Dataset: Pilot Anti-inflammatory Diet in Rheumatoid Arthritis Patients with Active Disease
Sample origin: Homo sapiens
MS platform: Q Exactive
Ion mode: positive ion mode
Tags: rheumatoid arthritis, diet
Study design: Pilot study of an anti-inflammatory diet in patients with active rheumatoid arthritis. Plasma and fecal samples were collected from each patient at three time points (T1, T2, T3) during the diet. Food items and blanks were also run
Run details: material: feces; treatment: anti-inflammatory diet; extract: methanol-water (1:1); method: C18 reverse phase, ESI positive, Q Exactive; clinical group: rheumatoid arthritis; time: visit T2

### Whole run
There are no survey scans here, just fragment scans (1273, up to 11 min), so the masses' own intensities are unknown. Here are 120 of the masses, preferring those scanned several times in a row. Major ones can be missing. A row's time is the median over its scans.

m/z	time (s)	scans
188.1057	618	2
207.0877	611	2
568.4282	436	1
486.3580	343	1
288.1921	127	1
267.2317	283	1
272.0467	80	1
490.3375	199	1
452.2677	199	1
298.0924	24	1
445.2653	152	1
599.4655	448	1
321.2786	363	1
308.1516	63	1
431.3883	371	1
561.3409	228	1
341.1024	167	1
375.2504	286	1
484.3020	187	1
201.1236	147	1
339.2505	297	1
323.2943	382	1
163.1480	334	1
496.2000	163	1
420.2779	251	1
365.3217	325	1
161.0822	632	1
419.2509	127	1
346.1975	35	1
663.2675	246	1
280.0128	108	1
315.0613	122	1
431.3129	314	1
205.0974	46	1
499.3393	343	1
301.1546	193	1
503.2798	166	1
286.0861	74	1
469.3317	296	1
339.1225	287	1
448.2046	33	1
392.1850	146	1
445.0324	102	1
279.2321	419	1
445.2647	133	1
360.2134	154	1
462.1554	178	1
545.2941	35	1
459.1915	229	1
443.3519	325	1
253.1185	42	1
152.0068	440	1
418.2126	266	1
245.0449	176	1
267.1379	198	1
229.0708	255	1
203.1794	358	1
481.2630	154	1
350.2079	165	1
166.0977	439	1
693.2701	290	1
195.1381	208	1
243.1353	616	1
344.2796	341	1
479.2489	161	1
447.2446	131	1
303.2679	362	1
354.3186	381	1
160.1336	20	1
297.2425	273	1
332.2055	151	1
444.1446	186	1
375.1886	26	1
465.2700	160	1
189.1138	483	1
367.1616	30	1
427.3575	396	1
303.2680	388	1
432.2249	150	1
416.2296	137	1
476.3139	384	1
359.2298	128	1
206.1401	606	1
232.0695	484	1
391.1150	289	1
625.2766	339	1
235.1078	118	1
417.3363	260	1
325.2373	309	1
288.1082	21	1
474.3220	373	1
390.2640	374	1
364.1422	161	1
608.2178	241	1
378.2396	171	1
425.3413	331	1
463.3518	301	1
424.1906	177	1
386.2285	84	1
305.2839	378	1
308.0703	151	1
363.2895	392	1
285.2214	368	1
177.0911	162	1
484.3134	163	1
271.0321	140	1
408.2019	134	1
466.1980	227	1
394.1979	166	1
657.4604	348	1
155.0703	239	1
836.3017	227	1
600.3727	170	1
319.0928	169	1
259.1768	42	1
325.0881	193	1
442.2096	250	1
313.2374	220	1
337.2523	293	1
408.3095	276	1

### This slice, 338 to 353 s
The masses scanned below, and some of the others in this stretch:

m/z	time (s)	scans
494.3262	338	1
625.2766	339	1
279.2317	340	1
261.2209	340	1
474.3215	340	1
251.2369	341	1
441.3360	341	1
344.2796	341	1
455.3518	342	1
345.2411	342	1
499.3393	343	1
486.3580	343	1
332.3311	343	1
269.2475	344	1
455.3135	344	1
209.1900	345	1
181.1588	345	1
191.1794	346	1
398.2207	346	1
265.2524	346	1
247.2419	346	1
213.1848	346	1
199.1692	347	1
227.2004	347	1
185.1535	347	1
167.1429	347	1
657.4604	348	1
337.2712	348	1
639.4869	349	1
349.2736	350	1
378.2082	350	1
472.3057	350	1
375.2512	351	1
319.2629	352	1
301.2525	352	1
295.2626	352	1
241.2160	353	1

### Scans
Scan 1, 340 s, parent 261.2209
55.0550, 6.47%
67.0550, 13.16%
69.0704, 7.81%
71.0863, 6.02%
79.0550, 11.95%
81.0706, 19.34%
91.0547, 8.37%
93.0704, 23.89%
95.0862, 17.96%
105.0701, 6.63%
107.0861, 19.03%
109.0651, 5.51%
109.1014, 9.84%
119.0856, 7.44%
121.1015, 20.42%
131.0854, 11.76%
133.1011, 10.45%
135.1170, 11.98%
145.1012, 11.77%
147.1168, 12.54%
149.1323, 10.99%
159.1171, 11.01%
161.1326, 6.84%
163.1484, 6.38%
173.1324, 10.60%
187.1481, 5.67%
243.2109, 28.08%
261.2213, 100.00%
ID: The ion is C18H29O+.
Fragment ions:
261.2213 C18H29O+ (precursor)
243.2109 C18H27+ (H2O lost)
187.1481 C14H19+ (C4H10O lost)
173.1324 C13H17+ (C5H12O lost)
163.1484 C12H19+ (C6H10O lost)
161.1326 C12H17+
159.1171 C12H15+
149.1323 C11H17+
147.1168 C11H15+
145.1012 C11H13+
135.1170 C10H15+
133.1011 C10H13+
131.0854 C10H11+
121.1015 C9H13+
119.0856 C9H11+
109.1014 C8H13+
109.0651 C7H9O+
107.0861 C8H11+
105.0701 C8H9+
95.0862 C7H11+
93.0704 C7H9+
91.0547 C7H7+
81.0706 C6H9+
79.0550 C6H7+
71.0863 C5H11+
69.0704 C5H9+
67.0550 C5H7+
55.0550 C4H7+

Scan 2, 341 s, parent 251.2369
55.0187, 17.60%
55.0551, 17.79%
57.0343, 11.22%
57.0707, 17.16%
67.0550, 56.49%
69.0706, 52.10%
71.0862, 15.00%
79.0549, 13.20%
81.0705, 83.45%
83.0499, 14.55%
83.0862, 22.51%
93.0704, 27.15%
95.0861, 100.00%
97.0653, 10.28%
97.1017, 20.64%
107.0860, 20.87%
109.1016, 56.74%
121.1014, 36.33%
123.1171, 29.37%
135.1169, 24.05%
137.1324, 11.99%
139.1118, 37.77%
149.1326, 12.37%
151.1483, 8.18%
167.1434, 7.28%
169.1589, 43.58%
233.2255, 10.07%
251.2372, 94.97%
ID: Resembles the [M+H-H2O]+ spectrum of FA 18:1 (m/z 265.2526); the precursor differs by -CH2. (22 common, 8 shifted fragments) Ion formula C17H31O+. Treat the relationship as a lead only.
Fragment ions:
251.2372 C17H31O+ (precursor)
151.1483 C11H19+
149.1326 C11H17+
139.1118 C9H15O+
137.1324 C10H17+
135.1169 C10H15+
123.1171 C9H15+
121.1014 C9H13+
109.1016 C8H13+
107.0860 C8H11+
97.1017 C7H13+
97.0653 C6H9O+
95.0861 C7H11+
93.0704 C7H9+
83.0862 C6H11+
83.0499 C5H7O+
81.0705 C6H9+
79.0549 C6H7+
71.0862 C5H11+
69.0706 C5H9+
67.0550 C5H7+
57.0707 C4H9+
57.0343 C3H5O+
55.0551 C4H7+

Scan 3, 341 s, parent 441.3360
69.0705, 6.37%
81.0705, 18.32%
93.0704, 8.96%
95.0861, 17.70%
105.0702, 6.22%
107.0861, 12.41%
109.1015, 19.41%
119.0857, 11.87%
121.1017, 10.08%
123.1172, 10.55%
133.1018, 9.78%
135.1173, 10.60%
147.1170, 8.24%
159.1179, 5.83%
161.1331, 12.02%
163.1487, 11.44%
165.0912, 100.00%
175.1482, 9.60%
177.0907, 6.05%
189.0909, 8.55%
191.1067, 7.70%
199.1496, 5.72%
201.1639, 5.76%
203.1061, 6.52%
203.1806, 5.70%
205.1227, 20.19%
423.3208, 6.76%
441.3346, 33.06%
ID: [M+H]+ of C29H44O3; a weak lead is 13'-hydroxy-alpha-tocotrienol, CC(=CCCC(C)=CCCC(C)=CCCC1(C)CCc2c(C)c(O)c(C)c(C)c2O1)CO or something close to it.
Fragment ions:
441.3346 C29H45O3+ (precursor)
205.1227 C13H17O2+
203.1806 C15H23+
203.1061 C13H15O2+
201.1639 C15H21+
199.1496 C15H19+
191.1067 C12H15O2+
189.0909 C12H13O2+
177.0907 C11H13O2+
175.1482 C13H19+
165.0912 C10H13O2+
163.1487 C12H19+
161.1331 C12H17+
159.1179 C12H15+
147.1170 C11H15+
135.1173 C10H15+
133.1018 C10H13+
123.1172 C9H15+
121.1017 C9H13+
119.0857 C9H11+
109.1015 C8H13+
107.0861 C8H11+
105.0702 C8H9+
95.0861 C7H11+
93.0704 C7H9+
81.0705 C6H9+
69.0705 C5H9+
Structure candidates for C29H44O3 [M+H]+, most likely first:
34% 13'-hydroxy-alpha-tocotrienol, CC(=CCCC(C)=CCCC(C)=CCCC1(C)CCc2c(C)c(O)c(C)c(C)c2O1)CO
6% Vatiquinone, CC(C)=CCCC(C)=CCCC(C)=CCCC(C)(O)CCC1=C(C)C(=O)C(C)=C(C)C1=O
60% none of these

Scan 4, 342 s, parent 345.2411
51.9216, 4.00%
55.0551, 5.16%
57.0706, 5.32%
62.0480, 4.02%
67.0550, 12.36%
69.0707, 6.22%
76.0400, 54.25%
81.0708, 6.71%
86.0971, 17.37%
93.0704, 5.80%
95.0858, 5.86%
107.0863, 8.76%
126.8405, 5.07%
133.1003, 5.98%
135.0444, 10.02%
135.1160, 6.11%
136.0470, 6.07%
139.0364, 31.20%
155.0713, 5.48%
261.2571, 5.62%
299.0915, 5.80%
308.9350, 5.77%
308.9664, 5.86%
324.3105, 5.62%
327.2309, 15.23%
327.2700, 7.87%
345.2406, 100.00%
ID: Losses from the precursor: H2O to 327.2309. Fragments with one fitting formula: 107.0863 C8H11+, 95.0858 C7H11+, 93.0704 C7H9+, 86.0971 C5H12N+, 76.0400 C2H6NO2+, 69.0707 C5H9+, 67.0550 C5H7+, 57.0706 C4H9+. Often a marker: 86.0971 (leucine or isoleucine immonium); isomers are possible. No formula scored well. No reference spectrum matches.

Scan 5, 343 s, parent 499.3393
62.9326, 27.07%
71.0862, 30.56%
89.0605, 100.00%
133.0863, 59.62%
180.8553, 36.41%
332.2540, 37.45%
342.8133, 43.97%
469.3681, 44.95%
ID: Tentative composition C24H52O8P+.
Fragment ions:
133.0863 C6H13O3+
89.0605 C4H9O2+
71.0862 C5H11+

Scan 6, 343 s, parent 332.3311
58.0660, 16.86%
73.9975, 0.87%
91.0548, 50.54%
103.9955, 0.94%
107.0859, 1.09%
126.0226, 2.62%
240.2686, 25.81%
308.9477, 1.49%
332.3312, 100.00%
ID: [M]+ of C23H42N: Benzyl-dimethyl-tetradecylammonium, CCCCCCCCCCCCCC[N+](C)(C)Cc1ccccc1, or an isomer much like it.
Fragment ions:
332.3312 C23H42N+ (precursor)
240.2686 C16H34N+ (C7H8 lost)
91.0548 C7H7+
58.0660 C3H8N+

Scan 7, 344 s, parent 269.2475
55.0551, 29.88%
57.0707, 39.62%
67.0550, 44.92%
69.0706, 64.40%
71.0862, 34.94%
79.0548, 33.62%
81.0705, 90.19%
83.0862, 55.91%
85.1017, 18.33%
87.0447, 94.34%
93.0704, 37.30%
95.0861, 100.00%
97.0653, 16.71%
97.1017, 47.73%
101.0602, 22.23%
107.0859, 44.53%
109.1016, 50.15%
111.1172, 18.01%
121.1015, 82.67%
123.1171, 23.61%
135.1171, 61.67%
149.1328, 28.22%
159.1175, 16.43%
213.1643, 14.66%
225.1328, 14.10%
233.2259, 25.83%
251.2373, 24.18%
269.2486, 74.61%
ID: The ion is C17H33O2+.
Fragment ions:
269.2486 C17H33O2+ (precursor)
251.2373 C17H31O+ (H2O lost)
135.1171 C10H15+
123.1171 C9H15+
121.1015 C9H13+
111.1172 C8H15+
109.1016 C8H13+
107.0859 C8H11+
101.0602 C5H9O2+
97.1017 C7H13+
97.0653 C6H9O+
95.0861 C7H11+
93.0704 C7H9+
87.0447 C4H7O2+
85.1017 C6H13+
83.0862 C6H11+
81.0705 C6H9+
79.0548 C6H7+
71.0862 C5H11+
69.0706 C5H9+
67.0550 C5H7+
57.0707 C4H9+
55.0551 C4H7+

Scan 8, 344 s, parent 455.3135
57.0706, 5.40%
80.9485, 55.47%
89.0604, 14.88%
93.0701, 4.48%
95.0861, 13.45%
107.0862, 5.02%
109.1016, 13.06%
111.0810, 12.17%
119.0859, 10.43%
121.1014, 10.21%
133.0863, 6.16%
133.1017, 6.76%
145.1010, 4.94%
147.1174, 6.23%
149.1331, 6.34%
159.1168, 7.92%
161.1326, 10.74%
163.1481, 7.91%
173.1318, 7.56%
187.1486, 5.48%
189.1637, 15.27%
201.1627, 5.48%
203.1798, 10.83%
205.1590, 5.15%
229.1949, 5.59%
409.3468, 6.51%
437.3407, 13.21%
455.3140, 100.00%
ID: Tentative composition C27H44NaO4+.
Fragment ions:
455.3140 C27H44NaO4+ (precursor)
229.1949 C17H25+
205.1590 C14H21O+
203.1798 C15H23+
189.1637 C14H21+
187.1486 C14H19+
163.1481 C12H19+
161.1326 C12H17+
159.1168 C12H15+
149.1331 C11H17+
147.1174 C11H15+
145.1010 C11H13+
133.1017 C10H13+
121.1014 C9H13+
119.0859 C9H11+
111.0810 C7H11O+
109.1016 C8H13+
107.0862 C8H11+
95.0861 C7H11+
93.0701 C7H9+
57.0706 C4H9+

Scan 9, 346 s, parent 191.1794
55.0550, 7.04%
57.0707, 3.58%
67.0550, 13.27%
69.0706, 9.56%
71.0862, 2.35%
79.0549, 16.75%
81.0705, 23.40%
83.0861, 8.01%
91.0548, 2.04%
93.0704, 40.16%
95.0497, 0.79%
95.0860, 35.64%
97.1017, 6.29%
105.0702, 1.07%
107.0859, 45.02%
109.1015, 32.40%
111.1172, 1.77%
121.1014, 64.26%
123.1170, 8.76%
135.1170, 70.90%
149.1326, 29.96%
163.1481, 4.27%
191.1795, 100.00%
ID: The ion is C14H23+.
Fragment ions:
191.1795 C14H23+ (precursor)
163.1481 C12H19+ (C2H4 lost)
149.1326 C11H17+ (C3H6 lost)
135.1170 C10H15+ (C4H8 lost)
123.1170 C9H15+ (C5H8 lost)
121.1014 C9H13+ (C5H10 lost)
109.1015 C8H13+ (C6H10 lost)
107.0859 C8H11+ (C6H12 lost)
97.1017 C7H13+ (C7H10 lost)
95.0860 C7H11+ (C7H12 lost)
93.0704 C7H9+ (C7H14 lost)
83.0861 C6H11+
81.0705 C6H9+
79.0549 C6H7+
69.0706 C5H9+
67.0550 C5H7+
57.0707 C4H9+
55.0550 C4H7+

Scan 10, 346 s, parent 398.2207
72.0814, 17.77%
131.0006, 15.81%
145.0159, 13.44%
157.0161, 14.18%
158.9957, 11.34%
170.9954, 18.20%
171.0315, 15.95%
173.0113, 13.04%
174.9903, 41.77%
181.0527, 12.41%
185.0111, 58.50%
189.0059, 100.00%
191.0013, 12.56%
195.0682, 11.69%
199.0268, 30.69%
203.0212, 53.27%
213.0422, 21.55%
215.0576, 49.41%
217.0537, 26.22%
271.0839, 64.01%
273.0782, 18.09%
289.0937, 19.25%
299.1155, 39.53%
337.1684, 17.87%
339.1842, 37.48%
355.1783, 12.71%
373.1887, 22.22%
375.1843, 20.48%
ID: Fragments with one fitting formula: 72.0814 C4H10N+. No formula scored well. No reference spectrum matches.

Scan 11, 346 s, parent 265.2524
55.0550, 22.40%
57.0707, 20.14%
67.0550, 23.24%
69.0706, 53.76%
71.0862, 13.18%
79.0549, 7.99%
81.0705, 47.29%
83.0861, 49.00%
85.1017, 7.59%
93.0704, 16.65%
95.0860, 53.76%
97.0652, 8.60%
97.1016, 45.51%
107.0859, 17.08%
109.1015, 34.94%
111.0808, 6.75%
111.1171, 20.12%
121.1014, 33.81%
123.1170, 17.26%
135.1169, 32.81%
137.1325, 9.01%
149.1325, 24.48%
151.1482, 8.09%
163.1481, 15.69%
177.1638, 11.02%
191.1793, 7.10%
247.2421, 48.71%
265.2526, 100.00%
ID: The ion is C18H33O+.
Fragment ions:
265.2526 C18H33O+ (precursor)
247.2421 C18H31+ (H2O lost)
191.1793 C14H23+ (C4H10O lost)
177.1638 C13H21+ (C5H12O lost)
163.1481 C12H19+
151.1482 C11H19+
149.1325 C11H17+
137.1325 C10H17+
135.1169 C10H15+
123.1170 C9H15+
121.1014 C9H13+
111.1171 C8H15+
111.0808 C7H11O+
109.1015 C8H13+
107.0859 C8H11+
97.1016 C7H13+
97.0652 C6H9O+
95.0860 C7H11+
93.0704 C7H9+
85.1017 C6H13+
83.0861 C6H11+
81.0705 C6H9+
79.0549 C6H7+
71.0862 C5H11+
69.0706 C5H9+
67.0550 C5H7+
57.0707 C4H9+
55.0550 C4H7+

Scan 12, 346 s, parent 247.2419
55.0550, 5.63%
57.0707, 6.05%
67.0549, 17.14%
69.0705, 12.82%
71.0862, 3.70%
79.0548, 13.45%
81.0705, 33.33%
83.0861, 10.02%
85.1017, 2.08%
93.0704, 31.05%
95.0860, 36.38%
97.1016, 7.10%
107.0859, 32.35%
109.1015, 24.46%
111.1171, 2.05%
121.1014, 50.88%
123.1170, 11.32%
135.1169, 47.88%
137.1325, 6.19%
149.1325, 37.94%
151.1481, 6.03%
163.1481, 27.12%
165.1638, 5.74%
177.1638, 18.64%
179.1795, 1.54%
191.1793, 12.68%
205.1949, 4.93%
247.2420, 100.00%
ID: The ion is C18H31+.
Fragment ions:
247.2420 C18H31+ (precursor)
205.1949 C15H25+ (C3H6 lost)
191.1793 C14H23+ (C4H8 lost)
177.1638 C13H21+ (C5H10 lost)
165.1638 C12H21+ (C6H10 lost)
163.1481 C12H19+ (C6H12 lost)
151.1481 C11H19+ (C7H12 lost)
149.1325 C11H17+ (C7H14 lost)
137.1325 C10H17+
135.1169 C10H15+
123.1170 C9H15+
121.1014 C9H13+
111.1171 C8H15+
109.1015 C8H13+
107.0859 C8H11+
97.1016 C7H13+
95.0860 C7H11+
93.0704 C7H9+
85.1017 C6H13+
83.0861 C6H11+
81.0705 C6H9+
79.0548 C6H7+
71.0862 C5H11+
69.0705 C5H9+
67.0549 C5H7+
57.0707 C4H9+
55.0550 C4H7+

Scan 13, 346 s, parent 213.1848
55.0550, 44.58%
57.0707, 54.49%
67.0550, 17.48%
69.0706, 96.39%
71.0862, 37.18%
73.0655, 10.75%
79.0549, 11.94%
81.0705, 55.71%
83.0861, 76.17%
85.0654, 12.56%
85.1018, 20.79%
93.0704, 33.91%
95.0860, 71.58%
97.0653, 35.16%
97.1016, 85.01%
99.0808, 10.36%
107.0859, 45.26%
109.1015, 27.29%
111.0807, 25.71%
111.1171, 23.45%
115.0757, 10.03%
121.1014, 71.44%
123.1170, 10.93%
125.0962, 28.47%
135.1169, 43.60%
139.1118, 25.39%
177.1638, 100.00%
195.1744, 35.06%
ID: The ion is C13H25O2+.
Fragment ions:
195.1744 C13H23O+ (H2O lost)
177.1638 C13H21+ (2 H2O lost)
139.1118 C9H15O+ (C4H10O lost)
135.1169 C10H15+
125.0962 C8H13O+ (C5H12O lost)
123.1170 C9H15+ (C4H10O2 lost)
115.0757 C6H11O2+ (C7H14 lost)
111.1171 C8H15+
111.0807 C7H11O+
109.1015 C8H13+
107.0859 C8H11+
99.0808 C6H11O+
97.1016 C7H13+
97.0653 C6H9O+
95.0860 C7H11+
93.0704 C7H9+
85.1018 C6H13+
85.0654 C5H9O+
83.0861 C6H11+
81.0705 C6H9+
79.0549 C6H7+
73.0655 C4H9O+
71.0862 C5H11+
69.0706 C5H9+
67.0550 C5H7+
57.0707 C4H9+
55.0550 C4H7+
Structure candidates, most likely first:
4% 13-Hydroxytridecanoic acid, O=C(O)CCCCCCCCCCCCO as [M+H-H2O]+
4% delta-Tridecalactone, CCCCCCCCC1CCCC(=O)O1 as [M+H]+
3% 8-hydroxytridecanoic acid, CCCCCC(O)CCCCCCC(=O)O as [M+H-H2O]+
89% none of these

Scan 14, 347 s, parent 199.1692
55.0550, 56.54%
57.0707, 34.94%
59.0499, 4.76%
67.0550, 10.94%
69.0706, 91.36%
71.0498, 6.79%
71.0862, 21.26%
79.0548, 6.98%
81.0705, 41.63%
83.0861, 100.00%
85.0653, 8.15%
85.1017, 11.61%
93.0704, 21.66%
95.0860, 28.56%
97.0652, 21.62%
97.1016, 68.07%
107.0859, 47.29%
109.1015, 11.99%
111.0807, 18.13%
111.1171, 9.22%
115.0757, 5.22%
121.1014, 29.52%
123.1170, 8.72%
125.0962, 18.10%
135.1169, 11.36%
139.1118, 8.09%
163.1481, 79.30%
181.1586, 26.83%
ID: The ion is C12H23O2+.
Fragment ions:
181.1586 C12H21O+ (H2O lost)
163.1481 C12H19+ (2 H2O lost)
139.1118 C9H15O+ (C3H8O lost)
135.1169 C10H15+
125.0962 C8H13O+ (C4H10O lost)
123.1170 C9H15+ (C3H8O2 lost)
121.1014 C9H13+
115.0757 C6H11O2+ (C6H12 lost)
111.1171 C8H15+ (C4H8O2 lost)
111.0807 C7H11O+ (C5H12O lost)
109.1015 C8H13+ (C4H10O2 lost)
107.0859 C8H11+
97.1016 C7H13+
97.0652 C6H9O+
95.0860 C7H11+
93.0704 C7H9+
85.1017 C6H13+
85.0653 C5H9O+
83.0861 C6H11+
81.0705 C6H9+
79.0548 C6H7+
71.0862 C5H11+
71.0498 C4H7O+
69.0706 C5H9+
67.0550 C5H7+
59.0499 C3H7O+
57.0707 C4H9+
55.0550 C4H7+

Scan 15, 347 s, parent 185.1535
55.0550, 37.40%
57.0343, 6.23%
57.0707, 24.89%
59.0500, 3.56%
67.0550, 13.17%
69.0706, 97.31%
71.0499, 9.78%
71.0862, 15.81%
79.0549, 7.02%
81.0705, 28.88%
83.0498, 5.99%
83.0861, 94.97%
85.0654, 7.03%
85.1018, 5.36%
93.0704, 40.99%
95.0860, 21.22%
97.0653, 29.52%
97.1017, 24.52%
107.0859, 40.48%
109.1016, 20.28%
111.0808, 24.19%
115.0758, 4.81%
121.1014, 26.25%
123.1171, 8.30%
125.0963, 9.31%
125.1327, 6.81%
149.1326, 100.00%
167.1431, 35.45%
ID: [M+H]+ of C11H20O2; probably delta-Undecalactone, CCCCCCC1CCCC(=O)O1 or a near isomer.
Fragment ions:
167.1431 C11H19O+ (H2O lost)
149.1326 C11H17+ (2 H2O lost)
125.1327 C9H17+ (C2H4O2 lost)
125.0963 C8H13O+ (C3H8O lost)
123.1171 C9H15+ (C2H6O2 lost)
121.1014 C9H13+
115.0758 C6H11O2+ (C5H10 lost)
111.0808 C7H11O+ (C4H10O lost)
109.1016 C8H13+ (C3H8O2 lost)
107.0859 C8H11+
97.1017 C7H13+ (C4H8O2 lost)
97.0653 C6H9O+ (C5H12O lost)
95.0860 C7H11+ (C4H10O2 lost)
93.0704 C7H9+
85.1018 C6H13+
85.0654 C5H9O+
83.0861 C6H11+
83.0498 C5H7O+
81.0705 C6H9+
79.0549 C6H7+
71.0862 C5H11+
71.0499 C4H7O+
69.0706 C5H9+
67.0550 C5H7+
57.0707 C4H9+
57.0343 C3H5O+
55.0550 C4H7+
Structure candidates, most likely first:
18% delta-Undecalactone, CCCCCCC1CCCC(=O)O1 as [M+H]+
6% 11-hydroxyundecanoic acid, O=C(O)CCCCCCCCCCO as [M+H-H2O]+
4% CCCCCCC1(C)CCC(=O)O1 as [M+H]+
72% none of these

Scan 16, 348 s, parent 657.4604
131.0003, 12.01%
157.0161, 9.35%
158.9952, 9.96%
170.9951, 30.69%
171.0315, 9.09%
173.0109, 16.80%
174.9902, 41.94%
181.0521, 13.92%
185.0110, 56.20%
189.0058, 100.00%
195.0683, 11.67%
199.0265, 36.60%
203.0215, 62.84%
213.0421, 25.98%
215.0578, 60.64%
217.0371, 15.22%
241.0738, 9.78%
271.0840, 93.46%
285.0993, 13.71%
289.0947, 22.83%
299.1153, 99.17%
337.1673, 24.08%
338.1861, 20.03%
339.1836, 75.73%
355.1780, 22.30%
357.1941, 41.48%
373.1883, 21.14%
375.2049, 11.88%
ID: Candidate ion formulas, none certain: C35H66N2O7P+ 0.58. Top candidate: [M+H]+ of C35H65N2O7P. If C35H66N2O7P+: fragments: 375.2049 C17H32N2O5P+, 373.1883 C17H30N2O5P+, 357.1941 C17H30N2O4P+, 355.1780 C17H28N2O4P+, 339.1836 C17H28N2O3P+, 337.1673 C17H26N2O3P+, 299.1153 C13H20N2O4P+, 289.0947 C11H18N2O5P+, 271.0840 C11H16N2O4P+, 241.0738 C10H14N2O3P+, 217.0371 C7H10N2O4P+, 215.0578 C8H12N2O3P+, 213.0421 C8H10N2O3P+, 203.0215 C6H8N2O4P+, 199.0265 C7H8N2O3P+, 189.0058 C5H6N2O4P+, 185.0110 C6H6N2O3P+, 174.9902 C4H4N2O4P+, 173.0109 C5H6N2O3P+, 170.9951 C5H4N2O3P+, 158.9952 C4H4N2O3P+. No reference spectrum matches.

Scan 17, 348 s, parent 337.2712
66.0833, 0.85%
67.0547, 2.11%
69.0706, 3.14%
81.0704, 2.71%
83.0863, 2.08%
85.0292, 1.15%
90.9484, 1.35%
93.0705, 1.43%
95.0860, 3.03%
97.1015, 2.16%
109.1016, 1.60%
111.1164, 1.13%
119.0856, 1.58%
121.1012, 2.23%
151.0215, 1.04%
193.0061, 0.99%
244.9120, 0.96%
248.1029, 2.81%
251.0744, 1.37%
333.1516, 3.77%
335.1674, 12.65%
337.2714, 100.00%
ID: Fragments with one fitting formula: 121.1012 C9H13+, 119.0856 C9H11+, 111.1164 C8H15+, 109.1016 C8H13+, 97.1015 C7H13+, 95.0860 C7H11+, 93.0705 C7H9+, 85.0292 C4H5O2+, 83.0863 C6H11+, 81.0704 C6H9+, 69.0706 C5H9+, 67.0547 C5H7+. No formula scored well. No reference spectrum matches.

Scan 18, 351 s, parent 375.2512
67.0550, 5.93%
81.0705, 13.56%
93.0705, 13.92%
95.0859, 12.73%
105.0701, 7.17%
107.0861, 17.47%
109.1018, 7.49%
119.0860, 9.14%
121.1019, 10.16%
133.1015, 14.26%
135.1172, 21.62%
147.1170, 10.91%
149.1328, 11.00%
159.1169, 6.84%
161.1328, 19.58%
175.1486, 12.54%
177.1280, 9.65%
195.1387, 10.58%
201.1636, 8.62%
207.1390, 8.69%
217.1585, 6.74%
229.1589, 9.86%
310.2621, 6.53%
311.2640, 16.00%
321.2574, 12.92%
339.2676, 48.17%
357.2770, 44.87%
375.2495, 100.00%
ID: Fragments with one fitting formula: 161.1328 C12H17+, 159.1169 C12H15+, 149.1328 C11H17+, 147.1170 C11H15+, 135.1172 C10H15+, 133.1015 C10H13+, 121.1019 C9H13+, 119.0860 C9H11+, 109.1018 C8H13+, 107.0861 C8H11+, 105.0701 C8H9+, 95.0859 C7H11+, 93.0705 C7H9+, 81.0705 C6H9+, 67.0550 C5H7+. No formula scored well. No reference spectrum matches.

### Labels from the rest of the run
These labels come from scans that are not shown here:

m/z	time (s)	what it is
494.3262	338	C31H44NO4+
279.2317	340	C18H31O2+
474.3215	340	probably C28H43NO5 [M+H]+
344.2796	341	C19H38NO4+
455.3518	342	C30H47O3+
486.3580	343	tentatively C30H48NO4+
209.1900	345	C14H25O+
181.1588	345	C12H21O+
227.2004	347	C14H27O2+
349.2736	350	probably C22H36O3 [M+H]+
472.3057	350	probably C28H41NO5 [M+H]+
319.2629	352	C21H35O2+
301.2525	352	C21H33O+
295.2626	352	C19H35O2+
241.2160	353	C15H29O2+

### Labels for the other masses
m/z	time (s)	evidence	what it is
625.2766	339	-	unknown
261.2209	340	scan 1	C18H29O+
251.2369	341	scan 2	C17H31O+
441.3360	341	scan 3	tentatively 13'-hydroxy-alpha-tocotrienol or an isomer, C29H44O3 [M+H]+
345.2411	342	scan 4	unknown
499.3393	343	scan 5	tentatively C24H52O8P+
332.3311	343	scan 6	Benzyl-dimethyl-tetradecylammonium or an isomer, C23H42N [M]+, usually a lab contaminant
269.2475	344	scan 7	C17H33O2+
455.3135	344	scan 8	tentatively C27H44NaO4+
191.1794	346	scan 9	C14H23+
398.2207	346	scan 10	unknown
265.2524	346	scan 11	C18H33O+
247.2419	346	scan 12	C18H31+
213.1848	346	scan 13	C13H25O2+
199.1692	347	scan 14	C12H23O2+
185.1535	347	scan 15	likely delta-Undecalactone or an isomer, C11H20O2 [M+H]+
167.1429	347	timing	probably [M+H-H2O]+ of the molecule that gives 185.1535 (likely delta-Undecalactone or an isomer)
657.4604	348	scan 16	unknown
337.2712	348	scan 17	unknown
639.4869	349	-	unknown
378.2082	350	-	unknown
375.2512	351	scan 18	unknown

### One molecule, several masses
- At 347 s, 2 masses probably come from one molecule, likely delta-Undecalactone or an isomer (C11H20O2): 185.1535 [M+H]+ and 167.1429 [M+H-H2O]+.